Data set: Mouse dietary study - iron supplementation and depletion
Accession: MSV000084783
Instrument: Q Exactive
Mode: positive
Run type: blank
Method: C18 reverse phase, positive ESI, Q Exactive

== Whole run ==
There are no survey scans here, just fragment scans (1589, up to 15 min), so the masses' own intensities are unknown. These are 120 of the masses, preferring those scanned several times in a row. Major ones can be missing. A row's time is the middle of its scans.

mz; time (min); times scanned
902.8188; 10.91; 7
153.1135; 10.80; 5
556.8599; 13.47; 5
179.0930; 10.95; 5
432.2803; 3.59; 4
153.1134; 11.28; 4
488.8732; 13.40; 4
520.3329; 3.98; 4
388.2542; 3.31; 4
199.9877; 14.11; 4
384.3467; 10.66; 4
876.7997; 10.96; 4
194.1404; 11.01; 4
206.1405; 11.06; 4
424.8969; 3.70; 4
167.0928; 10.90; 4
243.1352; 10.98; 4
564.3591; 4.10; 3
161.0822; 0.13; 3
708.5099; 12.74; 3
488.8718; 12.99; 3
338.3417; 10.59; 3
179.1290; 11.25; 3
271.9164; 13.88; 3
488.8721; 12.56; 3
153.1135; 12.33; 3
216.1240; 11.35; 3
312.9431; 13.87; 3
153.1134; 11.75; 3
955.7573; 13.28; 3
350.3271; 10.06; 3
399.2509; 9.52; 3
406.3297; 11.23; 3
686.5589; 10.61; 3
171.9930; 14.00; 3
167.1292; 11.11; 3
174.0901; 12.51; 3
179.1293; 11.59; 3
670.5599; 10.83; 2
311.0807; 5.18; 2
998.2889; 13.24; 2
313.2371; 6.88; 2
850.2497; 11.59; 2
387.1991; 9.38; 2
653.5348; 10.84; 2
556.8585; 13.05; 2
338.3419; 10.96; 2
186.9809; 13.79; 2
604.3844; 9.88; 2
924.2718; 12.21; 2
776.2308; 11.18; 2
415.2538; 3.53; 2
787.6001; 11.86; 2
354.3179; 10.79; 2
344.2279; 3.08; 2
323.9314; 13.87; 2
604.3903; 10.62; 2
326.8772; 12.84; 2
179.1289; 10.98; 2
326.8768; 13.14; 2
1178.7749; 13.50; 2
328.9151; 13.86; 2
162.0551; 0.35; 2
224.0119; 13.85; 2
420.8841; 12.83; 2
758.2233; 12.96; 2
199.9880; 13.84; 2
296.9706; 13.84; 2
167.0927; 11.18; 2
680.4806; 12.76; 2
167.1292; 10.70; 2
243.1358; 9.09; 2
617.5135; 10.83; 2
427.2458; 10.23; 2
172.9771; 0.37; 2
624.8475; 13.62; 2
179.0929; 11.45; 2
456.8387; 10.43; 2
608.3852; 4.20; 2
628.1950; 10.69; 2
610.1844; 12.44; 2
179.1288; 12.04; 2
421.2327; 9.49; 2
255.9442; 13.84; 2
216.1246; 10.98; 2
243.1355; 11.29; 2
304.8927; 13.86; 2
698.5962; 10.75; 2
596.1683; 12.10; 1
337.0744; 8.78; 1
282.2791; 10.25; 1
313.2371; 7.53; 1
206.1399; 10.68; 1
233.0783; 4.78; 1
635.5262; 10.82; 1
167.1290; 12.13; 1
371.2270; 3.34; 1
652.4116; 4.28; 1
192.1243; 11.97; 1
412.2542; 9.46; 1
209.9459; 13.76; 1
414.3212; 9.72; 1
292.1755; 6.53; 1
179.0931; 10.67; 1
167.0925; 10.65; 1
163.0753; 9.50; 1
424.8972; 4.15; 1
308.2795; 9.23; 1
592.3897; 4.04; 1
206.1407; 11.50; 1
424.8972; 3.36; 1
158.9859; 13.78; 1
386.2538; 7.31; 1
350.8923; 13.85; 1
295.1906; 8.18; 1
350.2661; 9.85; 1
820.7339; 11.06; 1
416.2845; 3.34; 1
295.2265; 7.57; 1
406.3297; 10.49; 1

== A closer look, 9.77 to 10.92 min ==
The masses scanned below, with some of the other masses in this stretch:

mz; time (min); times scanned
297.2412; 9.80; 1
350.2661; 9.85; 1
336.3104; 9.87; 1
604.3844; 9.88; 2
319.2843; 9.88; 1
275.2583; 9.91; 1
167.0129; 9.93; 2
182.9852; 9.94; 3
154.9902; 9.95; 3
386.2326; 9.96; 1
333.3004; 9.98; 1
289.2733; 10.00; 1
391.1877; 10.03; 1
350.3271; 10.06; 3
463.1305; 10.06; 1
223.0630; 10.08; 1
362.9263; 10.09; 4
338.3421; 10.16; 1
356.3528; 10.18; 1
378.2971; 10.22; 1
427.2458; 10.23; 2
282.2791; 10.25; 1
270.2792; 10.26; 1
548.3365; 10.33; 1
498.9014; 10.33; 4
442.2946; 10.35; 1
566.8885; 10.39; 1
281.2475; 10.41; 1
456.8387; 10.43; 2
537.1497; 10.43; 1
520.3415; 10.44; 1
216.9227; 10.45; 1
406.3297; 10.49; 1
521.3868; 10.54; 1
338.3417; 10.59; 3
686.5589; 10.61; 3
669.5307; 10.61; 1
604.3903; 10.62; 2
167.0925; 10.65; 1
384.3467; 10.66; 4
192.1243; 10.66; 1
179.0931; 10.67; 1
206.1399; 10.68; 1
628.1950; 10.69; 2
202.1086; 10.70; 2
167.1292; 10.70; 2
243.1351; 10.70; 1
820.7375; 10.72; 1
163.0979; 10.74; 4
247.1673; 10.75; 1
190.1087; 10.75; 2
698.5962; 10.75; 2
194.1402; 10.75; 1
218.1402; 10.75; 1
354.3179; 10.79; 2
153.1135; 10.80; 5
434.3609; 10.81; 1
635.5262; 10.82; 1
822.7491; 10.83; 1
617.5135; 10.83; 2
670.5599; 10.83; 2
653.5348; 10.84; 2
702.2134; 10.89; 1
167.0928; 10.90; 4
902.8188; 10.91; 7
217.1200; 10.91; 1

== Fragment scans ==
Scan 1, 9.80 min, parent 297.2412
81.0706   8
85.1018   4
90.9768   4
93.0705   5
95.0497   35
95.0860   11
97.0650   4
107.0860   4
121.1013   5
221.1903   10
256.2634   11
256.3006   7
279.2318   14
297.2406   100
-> Mass differences fit H2O to 279.2318. Ranked ion formulas (unconfirmed): C18H33O3+, score 0.87. If C18H33O3+: assigned ions: 279.2318 C18H31O2+, 221.1903 C15H25O+, 121.1013 C9H13+, 107.0860 C8H11+, 97.0650 C6H9O+, 95.0860 C7H11+, 95.0497 C6H7O+, 93.0705 C7H9+, 85.1018 C6H13+, 81.0706 C6H9+.

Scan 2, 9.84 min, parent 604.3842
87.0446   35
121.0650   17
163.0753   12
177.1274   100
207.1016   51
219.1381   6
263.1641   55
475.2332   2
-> Cc1cc(CCC(=O)OCCOCCOCCOC(=O)CCc2cc(C)c(O)c(C(C)(C)C)c2)cc(C(C)(C)C)c1O or a close isomer (C34H50O8, [M+NH4]+). Class: Benzene and substituted derivatives.
Peaks: 87.0446 C4H7O2+; 121.0650 C8H9O+; 163.0753 C10H11O2+; 177.1274 C12H17O+; 207.1016 C12H15O3+; 219.1381 C14H19O2+; 263.1641 C16H23O3+
Candidates for C34H50O8 [M+NH4]+, with the chance of each: 0.43 Cc1cc(CCC(=O)OCCOCCOCCOC(=O)CCc2cc(C)c(O)c(C(C)(C)C)c2)cc(C(C)(C)C)c1O; 0.57 other

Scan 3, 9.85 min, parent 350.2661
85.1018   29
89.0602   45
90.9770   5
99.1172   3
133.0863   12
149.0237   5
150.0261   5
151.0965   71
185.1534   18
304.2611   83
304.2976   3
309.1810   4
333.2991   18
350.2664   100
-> Mass differences fit CH2O2 to 304.2611. Small ions: 133.0863 C6H13O3+, 89.0602 C4H9O2+, 85.1018 C6H13+. Often a marker: 89.0602 (polyethylene glycol unit); isomers are possible.

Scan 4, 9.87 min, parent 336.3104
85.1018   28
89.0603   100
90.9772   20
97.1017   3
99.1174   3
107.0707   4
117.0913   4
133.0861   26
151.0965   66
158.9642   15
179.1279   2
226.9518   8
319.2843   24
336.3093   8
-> Likely Triethylene Glycol Monododecyl Ether, CCCCCCCCCCCCOCCOCCOCCO or a close isomer (C18H38O4, [M+NH4]+). Class: Organooxygen compounds.
Peaks: 85.1018 C6H13+; 107.0707 C4H11O3+; 117.0913 C6H13O2+; 151.0965 C6H15O4+ (C12H27N lost); 319.2843 C18H39O4+ (NH3 lost); 336.3093 C18H42NO4+ (precursor)

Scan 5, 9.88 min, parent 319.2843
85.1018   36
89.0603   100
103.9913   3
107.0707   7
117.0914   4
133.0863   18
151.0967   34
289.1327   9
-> Comes out with scan 4, and the two masses fit one molecule, C18H38O4, as [M+NH4]+ there and [M+H]+ here. C18H38O4, [M+H]+: Triethylene Glycol Monododecyl Ether or an isomer (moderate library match). CCCCCCCCCCCCOCCOCCOCCO Branching and double-bond position are not determined by this spectrum.
Peaks: 85.1018 C6H13+; 107.0707 C4H11O3+; 151.0967 C6H15O4+ (C12H24 lost)

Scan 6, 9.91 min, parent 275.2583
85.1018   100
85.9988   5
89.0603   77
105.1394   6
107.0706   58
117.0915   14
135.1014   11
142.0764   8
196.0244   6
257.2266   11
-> Ion C16H35O3+, likely [M+H]+ of C16H34O3; structure open. Class: Organooxygen compounds.
Peaks: 85.1018 C6H13+ (C10H22O3 lost); 107.0706 C4H11O3+ (C12H24 lost); 117.0915 C6H13O2+ (C10H22O lost); 135.1014 C6H15O3+ (C10H20 lost)

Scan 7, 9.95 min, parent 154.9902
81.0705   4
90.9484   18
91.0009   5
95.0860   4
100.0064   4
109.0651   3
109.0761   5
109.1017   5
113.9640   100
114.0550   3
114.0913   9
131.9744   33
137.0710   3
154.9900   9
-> Likely iron adduct ion: FeC4H7N2O+.

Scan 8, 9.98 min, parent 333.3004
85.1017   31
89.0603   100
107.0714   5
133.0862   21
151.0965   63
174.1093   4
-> Ion formula C19H41O4+; adduct and structure open. Class: Organooxygen compounds.
Peaks: 85.1017 C6H13+; 107.0714 C4H11O3+; 151.0965 C6H15O4+ (C13H26 lost)

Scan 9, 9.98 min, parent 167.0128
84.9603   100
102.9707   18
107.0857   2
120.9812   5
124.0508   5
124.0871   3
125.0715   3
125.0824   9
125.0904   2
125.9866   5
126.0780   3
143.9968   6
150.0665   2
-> Reads as inorganic or metal-containing ion.

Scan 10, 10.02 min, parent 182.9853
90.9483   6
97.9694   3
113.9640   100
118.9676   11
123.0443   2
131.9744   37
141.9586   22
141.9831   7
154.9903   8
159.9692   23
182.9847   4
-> Reads as inorganic or metal-containing ion.

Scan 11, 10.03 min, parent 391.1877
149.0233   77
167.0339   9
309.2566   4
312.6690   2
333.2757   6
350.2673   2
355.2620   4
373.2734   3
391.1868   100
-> Ranked ion formulas (unconfirmed): C18H32O7P+, score 0.31.

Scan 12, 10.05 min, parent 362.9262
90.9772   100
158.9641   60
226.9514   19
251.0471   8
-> Reads as salt cluster ion.

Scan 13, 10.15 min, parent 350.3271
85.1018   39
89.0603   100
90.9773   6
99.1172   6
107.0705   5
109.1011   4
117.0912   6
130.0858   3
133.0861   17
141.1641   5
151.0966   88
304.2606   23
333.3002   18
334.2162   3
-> [M+NH4]+ of C19H40O4; a weak lead is 2-[2-(2-tridecoxyethoxy)ethoxy]ethanol, CCCCCCCCCCCCCOCCOCCOCCO or something close to it. Class: Organooxygen compounds.
Peaks: 85.1018 C6H13+; 99.1172 C7H15+; 107.0705 C4H11O3+; 117.0912 C6H13O2+; 141.1641 C10H21+; 151.0966 C6H15O4+ (C13H29N lost); 333.3002 C19H41O4+ (NH3 lost)

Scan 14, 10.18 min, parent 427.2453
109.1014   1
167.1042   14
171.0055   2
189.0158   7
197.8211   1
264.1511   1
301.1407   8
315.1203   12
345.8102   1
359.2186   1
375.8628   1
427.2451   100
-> Ion C24H36NaO5+, likely [M+Na]+ of C24H36O5; structure open. Class: Benzene and substituted derivatives.
Peaks: 109.1014 C8H13+; 167.1042 C8H16NaO2+; 189.0158 C8H6NaO4+; 315.1203 C16H20NaO5+ (C8H16 lost); 427.2451 C24H36NaO5+ (precursor)
Candidates for C24H36O5 [M+Na]+, with the chance of each: 0.08 CCCCC(CC)COC(=O)c1ccccc1C(=O)OCC(CC)CCC(C)=O (in silico); 0.05 2-O-octanoyl 1-O-octyl benzene-1,2-dicarboxylate, CCCCCCCCOC(=O)c1ccccc1C(=O)OC(=O)CCCCCCC; 0.87 other

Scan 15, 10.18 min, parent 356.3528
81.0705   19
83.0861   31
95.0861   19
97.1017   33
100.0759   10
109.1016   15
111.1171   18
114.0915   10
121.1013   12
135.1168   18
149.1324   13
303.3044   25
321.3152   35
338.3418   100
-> Ion formula C22H46NO2+; adduct and structure open. Class: Fatty Acyls.
Peaks: 81.0705 C6H9+; 83.0861 C6H11+; 95.0861 C7H11+; 97.1017 C7H13+; 100.0759 C5H10NO+; 109.1016 C8H13+; 111.1171 C8H15+; 114.0915 C6H12NO+; 121.1013 C9H13+; 135.1168 C10H15+; 149.1324 C11H17+; 303.3044 C22H39+ (2 H2O + NH3 lost); 321.3152 C22H41O+ (H2O + NH3 lost); 338.3418 C22H44NO+ (H2O lost)

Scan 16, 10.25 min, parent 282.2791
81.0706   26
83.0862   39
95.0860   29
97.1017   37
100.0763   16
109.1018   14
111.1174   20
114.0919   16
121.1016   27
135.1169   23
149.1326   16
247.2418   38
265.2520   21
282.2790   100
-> A weak lead: FA 18:1 amide, C18H35NO, [M+H]+.
Peaks: 81.0706 C6H9+; 83.0862 C6H11+ (C12H25NO lost); 95.0860 C7H11+ (C11H25NO lost); 97.1017 C7H13+ (C11H23NO lost); 100.0763 C5H10NO+ (C13H26 lost); 109.1018 C8H13+ (C10H23NO lost); 111.1174 C8H15+ (C10H21NO lost); 114.0919 C6H12NO+ (C12H24 lost); 121.1016 C9H13+; 135.1169 C10H15+; 149.1326 C11H17+; 282.2790 C18H36NO+ (precursor)

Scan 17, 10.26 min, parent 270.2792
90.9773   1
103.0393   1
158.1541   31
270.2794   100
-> Ion formula C17H36NO+; adduct and structure open.
Peaks: 158.1541 C9H20NO+ (C8H16 lost); 270.2794 C17H36NO+ (precursor)
Candidates for C17H35NO [M+H]+, with the chance of each: 0.11 N-octylnonanamide, CCCCCCCCNC(=O)CCCCCCCC; 0.89 other

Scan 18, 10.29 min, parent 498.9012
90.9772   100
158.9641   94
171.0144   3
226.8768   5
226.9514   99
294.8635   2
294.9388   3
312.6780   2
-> Reads as salt cluster ion.

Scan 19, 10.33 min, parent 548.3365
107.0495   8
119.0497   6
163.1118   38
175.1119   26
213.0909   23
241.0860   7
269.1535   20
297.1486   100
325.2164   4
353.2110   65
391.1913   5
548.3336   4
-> Ranked ion formulas (unconfirmed): C34H46NO5+, score 0.69. If C34H46NO5+: fragments: 391.1913 C25H27O4+, 353.2110 C23H29O3+, 325.2164 C22H29O2+, 297.1486 C19H21O3+, 269.1535 C18H21O2+, 241.0860 C15H13O3+, 213.0909 C14H13O2+, 175.1119 C12H15O+, 163.1118 C11H15O+, 119.0497 C8H7O+, 107.0495 C7H7O+.

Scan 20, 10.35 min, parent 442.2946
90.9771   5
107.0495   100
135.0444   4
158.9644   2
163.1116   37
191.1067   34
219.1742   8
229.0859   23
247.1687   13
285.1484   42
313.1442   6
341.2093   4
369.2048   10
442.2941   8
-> Ion C27H40NO4+, likely [M+NH4]+ of C27H36O4; structure open. Class: Benzene and substituted derivatives.
Peaks: 107.0495 C7H7O+; 163.1116 C11H15O+; 191.1067 C12H15O2+; 219.1742 C15H23O+; 229.0859 C14H13O3+; 285.1484 C18H21O3+ (C9H19NO lost); 313.1442 C19H21O4+ (C8H19N lost); 442.2941 C27H40NO4+ (precursor)

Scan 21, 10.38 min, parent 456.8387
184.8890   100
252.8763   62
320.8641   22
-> Reads as inorganic or metal-containing ion.

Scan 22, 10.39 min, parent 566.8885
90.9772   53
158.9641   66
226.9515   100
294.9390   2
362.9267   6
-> Reads as salt cluster ion.

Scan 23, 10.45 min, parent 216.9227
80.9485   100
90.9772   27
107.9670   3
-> Reads as inorganic or metal-containing ion.

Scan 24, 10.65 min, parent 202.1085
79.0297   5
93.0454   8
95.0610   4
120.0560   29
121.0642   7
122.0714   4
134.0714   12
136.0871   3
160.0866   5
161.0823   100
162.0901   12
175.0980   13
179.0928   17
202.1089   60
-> Ion formula C10H12N5+; adduct and structure open.
Peaks: 79.0297 C4H3N2+ (C6H9N3 lost); 93.0454 C5H5N2+ (C5H7N3 lost); 95.0610 C5H7N2+ (C5H5N3 lost); 120.0560 C6H6N3+ (C4H6N2 lost); 134.0714 C7H8N3+ (C3H4N2 lost); 160.0866 C9H10N3+ (CH2N2 lost); 161.0823 C8H9N4+ (C2H3N lost); 162.0901 C8H10N4+•; 175.0980 C9H11N4+ (HCN lost); 202.1089 C10H12N5+ (precursor)

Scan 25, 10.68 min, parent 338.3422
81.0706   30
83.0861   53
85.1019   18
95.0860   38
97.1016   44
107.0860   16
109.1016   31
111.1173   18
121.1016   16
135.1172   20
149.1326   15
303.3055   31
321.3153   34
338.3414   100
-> Ion formula C22H44NO+; adduct and structure open. Class: Fatty Acyls.
Peaks: 81.0706 C6H9+; 83.0861 C6H11+; 85.1019 C6H13+; 95.0860 C7H11+; 97.1016 C7H13+; 107.0860 C8H11+; 109.1016 C8H13+; 111.1173 C8H15+; 121.1016 C9H13+; 135.1172 C10H15+; 149.1326 C11H17+; 303.3055 C22H39+ (H2O + NH3 lost); 321.3153 C22H41O+ (NH3 lost); 338.3414 C22H44NO+ (precursor)

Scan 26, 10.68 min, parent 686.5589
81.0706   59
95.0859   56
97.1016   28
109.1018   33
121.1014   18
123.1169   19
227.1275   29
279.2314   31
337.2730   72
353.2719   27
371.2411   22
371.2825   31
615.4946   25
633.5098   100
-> Ion formula C39H76NO8+; adduct and structure open.
Peaks: 81.0706 C6H9+; 95.0859 C7H11+; 97.1016 C7H13+; 109.1018 C8H13+; 121.1014 C9H13+; 123.1169 C9H15+; 353.2719 C24H35NO+•; 371.2825 C24H37NO2+•; 633.5098 C39H69O6+ (2 H2O + NH3 lost)

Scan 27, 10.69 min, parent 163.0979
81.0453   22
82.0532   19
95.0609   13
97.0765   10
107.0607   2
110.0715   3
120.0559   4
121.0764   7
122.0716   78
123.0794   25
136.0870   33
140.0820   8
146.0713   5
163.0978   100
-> Ion formula C8H11N4+; adduct and structure open.
Peaks: 81.0453 C4H5N2+ (C4H6N2 lost); 95.0609 C5H7N2+ (C3H4N2 lost); 97.0765 C5H9N2+ (C3H2N2 lost); 110.0715 C5H8N3+ (C3H3N lost); 120.0559 C6H6N3+ (C2H5N lost); 121.0764 C7H9N2+ (CH2N2 lost); 122.0716 C6H8N3+ (C2H3N lost); 123.0794 C6H9N3+•; 136.0870 C7H10N3+ (HCN lost); 146.0713 C8H8N3+ (NH3 lost); 163.0978 C8H11N4+ (precursor)

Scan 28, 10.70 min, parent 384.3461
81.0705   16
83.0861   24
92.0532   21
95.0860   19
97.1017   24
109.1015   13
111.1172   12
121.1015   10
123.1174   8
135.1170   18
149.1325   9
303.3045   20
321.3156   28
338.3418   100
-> Ion C23H46NO3+, likely [M+H]+ of C23H45NO3; structure open.
Peaks: 81.0705 C6H9+; 83.0861 C6H11+; 95.0860 C7H11+; 97.1017 C7H13+; 109.1015 C8H13+; 111.1172 C8H15+; 121.1015 C9H13+; 123.1174 C9H15+; 135.1170 C10H15+; 149.1325 C11H17+; 303.3045 C22H39+; 321.3156 C22H41O+ (CH5NO2 lost); 338.3418 C22H44NO+ (CH2O2 lost)
Candidates for C23H45NO3 [M+H]+, with the chance of each: 0.14 23-amino-23-oxotricosanoic acid, NC(=O)CCCCCCCCCCCCCCCCCCCCCC(=O)O; 0.86 other

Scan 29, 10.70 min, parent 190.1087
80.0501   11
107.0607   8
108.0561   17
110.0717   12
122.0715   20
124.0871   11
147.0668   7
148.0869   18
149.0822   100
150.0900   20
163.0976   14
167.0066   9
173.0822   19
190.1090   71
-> Ion formula C9H12N5+; adduct and structure open.
Peaks: 80.0501 C5H6N+ (C4H6N4 lost); 107.0607 C6H7N2+ (C3H5N3 lost); 108.0561 C5H6N3+ (C4H6N2 lost); 110.0717 C5H8N3+ (C4H4N2 lost); 122.0715 C6H8N3+ (C3H4N2 lost); 124.0871 C6H10N3+ (C3H2N2 lost); 147.0668 C7H7N4+ (C2H5N lost); 148.0869 C8H10N3+ (CH2N2 lost); 149.0822 C7H9N4+ (C2H3N lost); 150.0900 C7H10N4+•; 163.0976 C8H11N4+ (HCN lost); 173.0822 C9H9N4+ (NH3 lost); 190.1090 C9H12N5+ (precursor)

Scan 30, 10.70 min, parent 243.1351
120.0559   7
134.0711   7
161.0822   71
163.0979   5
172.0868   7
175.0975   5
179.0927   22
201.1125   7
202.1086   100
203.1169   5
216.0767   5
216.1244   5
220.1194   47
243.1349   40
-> Ion formula C12H15N6+; adduct and structure open. Another ion of the same compound would help confirm this.
Peaks: 120.0559 C6H6N3+ (C6H9N3 lost); 134.0711 C7H8N3+ (C5H7N3 lost); 161.0822 C8H9N4+ (C4H6N2 lost); 163.0979 C8H11N4+ (C4H4N2 lost); 172.0868 C10H10N3+ (C2H5N3 lost); 175.0975 C9H11N4+ (C3H4N2 lost); 202.1086 C10H12N5+ (C2H3N lost); 216.1244 C11H14N5+ (HCN lost); 243.1349 C12H15N6+ (precursor)

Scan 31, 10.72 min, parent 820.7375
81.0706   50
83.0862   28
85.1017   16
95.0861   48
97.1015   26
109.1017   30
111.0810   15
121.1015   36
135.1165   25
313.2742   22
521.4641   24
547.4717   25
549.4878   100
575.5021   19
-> triacylglycerol; TG 48:2; C51H94O6; [M+NH4]+.
Peaks: 81.0706 C6H9+; 83.0862 C6H11+; 85.1017 C6H13+; 95.0861 C7H11+; 97.1015 C7H13+; 109.1017 C8H13+; 111.0810 C7H11O+; 121.1015 C9H13+; 135.1165 C10H15+; 313.2742 C19H37O3+; 549.4878 C35H65O4+

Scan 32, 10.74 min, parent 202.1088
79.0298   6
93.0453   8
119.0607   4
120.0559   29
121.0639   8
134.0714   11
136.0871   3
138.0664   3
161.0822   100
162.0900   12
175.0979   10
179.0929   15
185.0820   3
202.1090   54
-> Ion formula C10H12N5+; adduct and structure open.
Peaks: 79.0298 C4H3N2+ (C6H9N3 lost); 93.0453 C5H5N2+ (C5H7N3 lost); 120.0559 C6H6N3+ (C4H6N2 lost); 134.0714 C7H8N3+ (C3H4N2 lost); 161.0822 C8H9N4+ (C2H3N lost); 162.0900 C8H10N4+•; 175.0979 C9H11N4+ (HCN lost); 202.1090 C10H12N5+ (precursor)

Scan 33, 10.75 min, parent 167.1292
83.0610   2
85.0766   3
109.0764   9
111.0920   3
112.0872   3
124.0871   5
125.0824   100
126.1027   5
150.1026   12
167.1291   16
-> Ion C8H15N4+, likely [M+H]+ of C8H14N4; structure open.
Peaks: 109.0764 C6H9N2+ (C2H6N2 lost); 124.0871 C6H10N3+ (C2H5N lost); 125.0824 C5H9N4+ (C3H6 lost); 126.1027 C6H12N3+ (C2H3N lost); 150.1026 C8H12N3+ (NH3 lost); 167.1291 C8H15N4+ (precursor)

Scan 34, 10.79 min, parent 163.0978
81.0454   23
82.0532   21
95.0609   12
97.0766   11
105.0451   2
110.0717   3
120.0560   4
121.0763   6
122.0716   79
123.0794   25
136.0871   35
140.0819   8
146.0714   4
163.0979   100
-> Ion formula C8H11N4+; adduct and structure open.
Peaks: 81.0454 C4H5N2+ (C4H6N2 lost); 95.0609 C5H7N2+ (C3H4N2 lost); 97.0766 C5H9N2+ (C3H2N2 lost); 110.0717 C5H8N3+ (C3H3N lost); 120.0560 C6H6N3+ (C2H5N lost); 121.0763 C7H9N2+ (CH2N2 lost); 122.0716 C6H8N3+ (C2H3N lost); 123.0794 C6H9N3+•; 136.0871 C7H10N3+ (HCN lost); 146.0714 C8H8N3+ (NH3 lost); 163.0979 C8H11N4+ (precursor)

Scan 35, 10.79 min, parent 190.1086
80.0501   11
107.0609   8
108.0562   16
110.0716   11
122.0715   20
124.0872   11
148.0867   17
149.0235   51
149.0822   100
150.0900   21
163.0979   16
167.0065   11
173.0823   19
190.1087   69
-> Ion formula C9H12N5+; adduct and structure open.
Peaks: 80.0501 C5H6N+ (C4H6N4 lost); 107.0609 C6H7N2+ (C3H5N3 lost); 108.0562 C5H6N3+ (C4H6N2 lost); 110.0716 C5H8N3+ (C4H4N2 lost); 122.0715 C6H8N3+ (C3H4N2 lost); 124.0872 C6H10N3+ (C3H2N2 lost); 148.0867 C8H10N3+ (CH2N2 lost); 149.0822 C7H9N4+ (C2H3N lost); 150.0900 C7H10N4+•; 163.0979 C8H11N4+ (HCN lost); 173.0823 C9H9N4+ (NH3 lost); 190.1087 C9H12N5+ (precursor)

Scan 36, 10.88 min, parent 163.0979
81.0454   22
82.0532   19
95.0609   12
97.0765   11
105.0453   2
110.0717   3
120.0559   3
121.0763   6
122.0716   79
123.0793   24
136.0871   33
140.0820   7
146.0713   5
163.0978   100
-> Ion formula C8H11N4+; adduct and structure open.
Peaks: 81.0454 C4H5N2+ (C4H6N2 lost); 95.0609 C5H7N2+ (C3H4N2 lost); 97.0765 C5H9N2+ (C3H2N2 lost); 121.0763 C7H9N2+ (CH2N2 lost); 122.0716 C6H8N3+ (C2H3N lost); 123.0793 C6H9N3+•; 136.0871 C7H10N3+ (HCN lost); 146.0713 C8H8N3+ (NH3 lost); 163.0978 C8H11N4+ (precursor)

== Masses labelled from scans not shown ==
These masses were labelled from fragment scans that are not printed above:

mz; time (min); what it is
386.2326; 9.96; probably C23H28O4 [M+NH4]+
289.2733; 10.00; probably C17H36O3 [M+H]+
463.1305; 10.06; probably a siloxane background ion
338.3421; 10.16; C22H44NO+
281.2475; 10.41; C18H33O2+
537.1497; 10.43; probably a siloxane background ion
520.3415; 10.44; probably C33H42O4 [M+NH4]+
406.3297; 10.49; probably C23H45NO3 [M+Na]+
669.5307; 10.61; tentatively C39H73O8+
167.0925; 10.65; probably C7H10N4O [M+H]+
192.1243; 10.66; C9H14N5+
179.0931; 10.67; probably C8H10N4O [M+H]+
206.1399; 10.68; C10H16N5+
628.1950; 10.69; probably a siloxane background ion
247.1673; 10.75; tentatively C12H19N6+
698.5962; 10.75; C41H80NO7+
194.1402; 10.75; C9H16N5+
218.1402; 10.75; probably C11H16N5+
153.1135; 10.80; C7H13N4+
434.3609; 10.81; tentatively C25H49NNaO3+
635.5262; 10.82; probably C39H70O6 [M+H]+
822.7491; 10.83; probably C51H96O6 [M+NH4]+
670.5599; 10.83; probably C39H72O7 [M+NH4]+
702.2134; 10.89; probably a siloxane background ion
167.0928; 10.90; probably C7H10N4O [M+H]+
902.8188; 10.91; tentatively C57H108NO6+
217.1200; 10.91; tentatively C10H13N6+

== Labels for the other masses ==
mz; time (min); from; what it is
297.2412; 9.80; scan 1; unlabelled
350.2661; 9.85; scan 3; unlabelled
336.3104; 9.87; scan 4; likely Triethylene Glycol Monododecyl Ether or an isomer, C18H38O4 [M+NH4]+, usually a lab contaminant
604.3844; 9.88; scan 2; Cc1cc(CCC(=O)OCCOCCOCCOC(=O)CCc2cc(C)c(O)c(C(C)(C)C)c2)cc(C(C)(C)C)c1O or an isomer, C34H50O8 [M+NH4]+, usually a lab contaminant
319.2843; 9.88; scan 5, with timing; probably [M+H]+ of the molecule that gives 336.3104 (likely Triethylene Glycol Monododecyl Ether or an isomer), usually a lab contaminant
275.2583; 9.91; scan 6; probably C16H34O3 [M+H]+
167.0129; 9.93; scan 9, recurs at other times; probably an inorganic or metal-containing ion (perhaps background, or a peak's tail)
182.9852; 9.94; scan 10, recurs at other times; probably an inorganic or metal-containing ion (perhaps background, or a peak's tail)
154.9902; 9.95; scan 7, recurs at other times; probably an iron adduct ion (perhaps background, or a peak's tail)
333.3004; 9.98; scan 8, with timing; probably [M+H]+ of the molecule that gives 350.3271 (tentatively 2-[2-(2-tridecoxyethoxy)ethoxy]ethanol or an isomer), usually a lab contaminant
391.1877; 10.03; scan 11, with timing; probably [M+Na]+ of the molecule that gives 386.2326 (C23H28O4)
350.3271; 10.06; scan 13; tentatively 2-[2-(2-tridecoxyethoxy)ethoxy]ethanol or an isomer, C19H40O4 [M+NH4]+, usually a lab contaminant
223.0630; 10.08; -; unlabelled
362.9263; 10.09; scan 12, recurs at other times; probably a salt cluster ion (perhaps background, or a peak's tail)
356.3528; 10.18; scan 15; C22H46NO2+
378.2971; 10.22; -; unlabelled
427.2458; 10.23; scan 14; probably C24H36O5 [M+Na]+
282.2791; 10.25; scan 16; tentatively FA 18:1 amide, C18H35NO [M+H]+, usually a lab contaminant
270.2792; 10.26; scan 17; C17H36NO+
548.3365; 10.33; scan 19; unlabelled
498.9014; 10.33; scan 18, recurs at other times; probably a salt cluster ion (perhaps background, or a peak's tail)
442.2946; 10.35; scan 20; probably C27H36O4 [M+NH4]+
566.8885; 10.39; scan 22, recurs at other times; probably a salt cluster ion (perhaps background, or a peak's tail)
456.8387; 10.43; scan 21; probably an inorganic or metal-containing ion
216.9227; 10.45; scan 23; probably an inorganic or metal-containing ion
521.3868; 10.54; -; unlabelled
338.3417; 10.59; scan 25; C22H44NO+
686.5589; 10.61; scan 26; C39H76NO8+
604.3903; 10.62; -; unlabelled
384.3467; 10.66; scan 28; probably C23H45NO3 [M+H]+
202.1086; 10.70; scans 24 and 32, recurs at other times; C10H12N5+ (perhaps background, or a peak's tail)
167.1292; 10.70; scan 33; probably C8H14N4 [M+H]+
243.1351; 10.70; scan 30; probably C12H15N6+
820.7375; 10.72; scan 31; TG 48:2, C51H94O6 [M+NH4]+
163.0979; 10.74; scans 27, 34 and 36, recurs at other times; C8H11N4+ (perhaps background, or a peak's tail)
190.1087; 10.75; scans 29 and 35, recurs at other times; C9H12N5+ (perhaps background, or a peak's tail)
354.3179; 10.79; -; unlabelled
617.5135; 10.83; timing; probably [M+H-2H2O]+ of the molecule that gives 670.5599 (C39H72O7)
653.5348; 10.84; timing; probably [M+H]+ of the molecule that gives 670.5599 (C39H72O7)

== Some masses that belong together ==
- At 9.87 min, 2 masses probably come from one molecule, likely Triethylene Glycol Monododecyl Ether or an isomer (C18H38O4), usually a lab contaminant: 336.3104 [M+NH4]+ and 319.2843 [M+H]+.
- At 9.96 min, 2 masses probably come from one molecule, C23H28O4: 386.2326 [M+NH4]+ and 391.1877 [M+Na]+.
- At 10.06 min, 2 masses probably come from one molecule, tentatively 2-[2-(2-tridecoxyethoxy)ethoxy]ethanol or an isomer (C19H40O4), usually a lab contaminant: 350.3271 [M+NH4]+ and 333.3004 [M+H]+.
- At 10.83 min, 3 masses probably come from one molecule, C39H72O7: 670.5599 [M+NH4]+, 653.5348 [M+H]+ and 617.5135 [M+H-2H2O]+.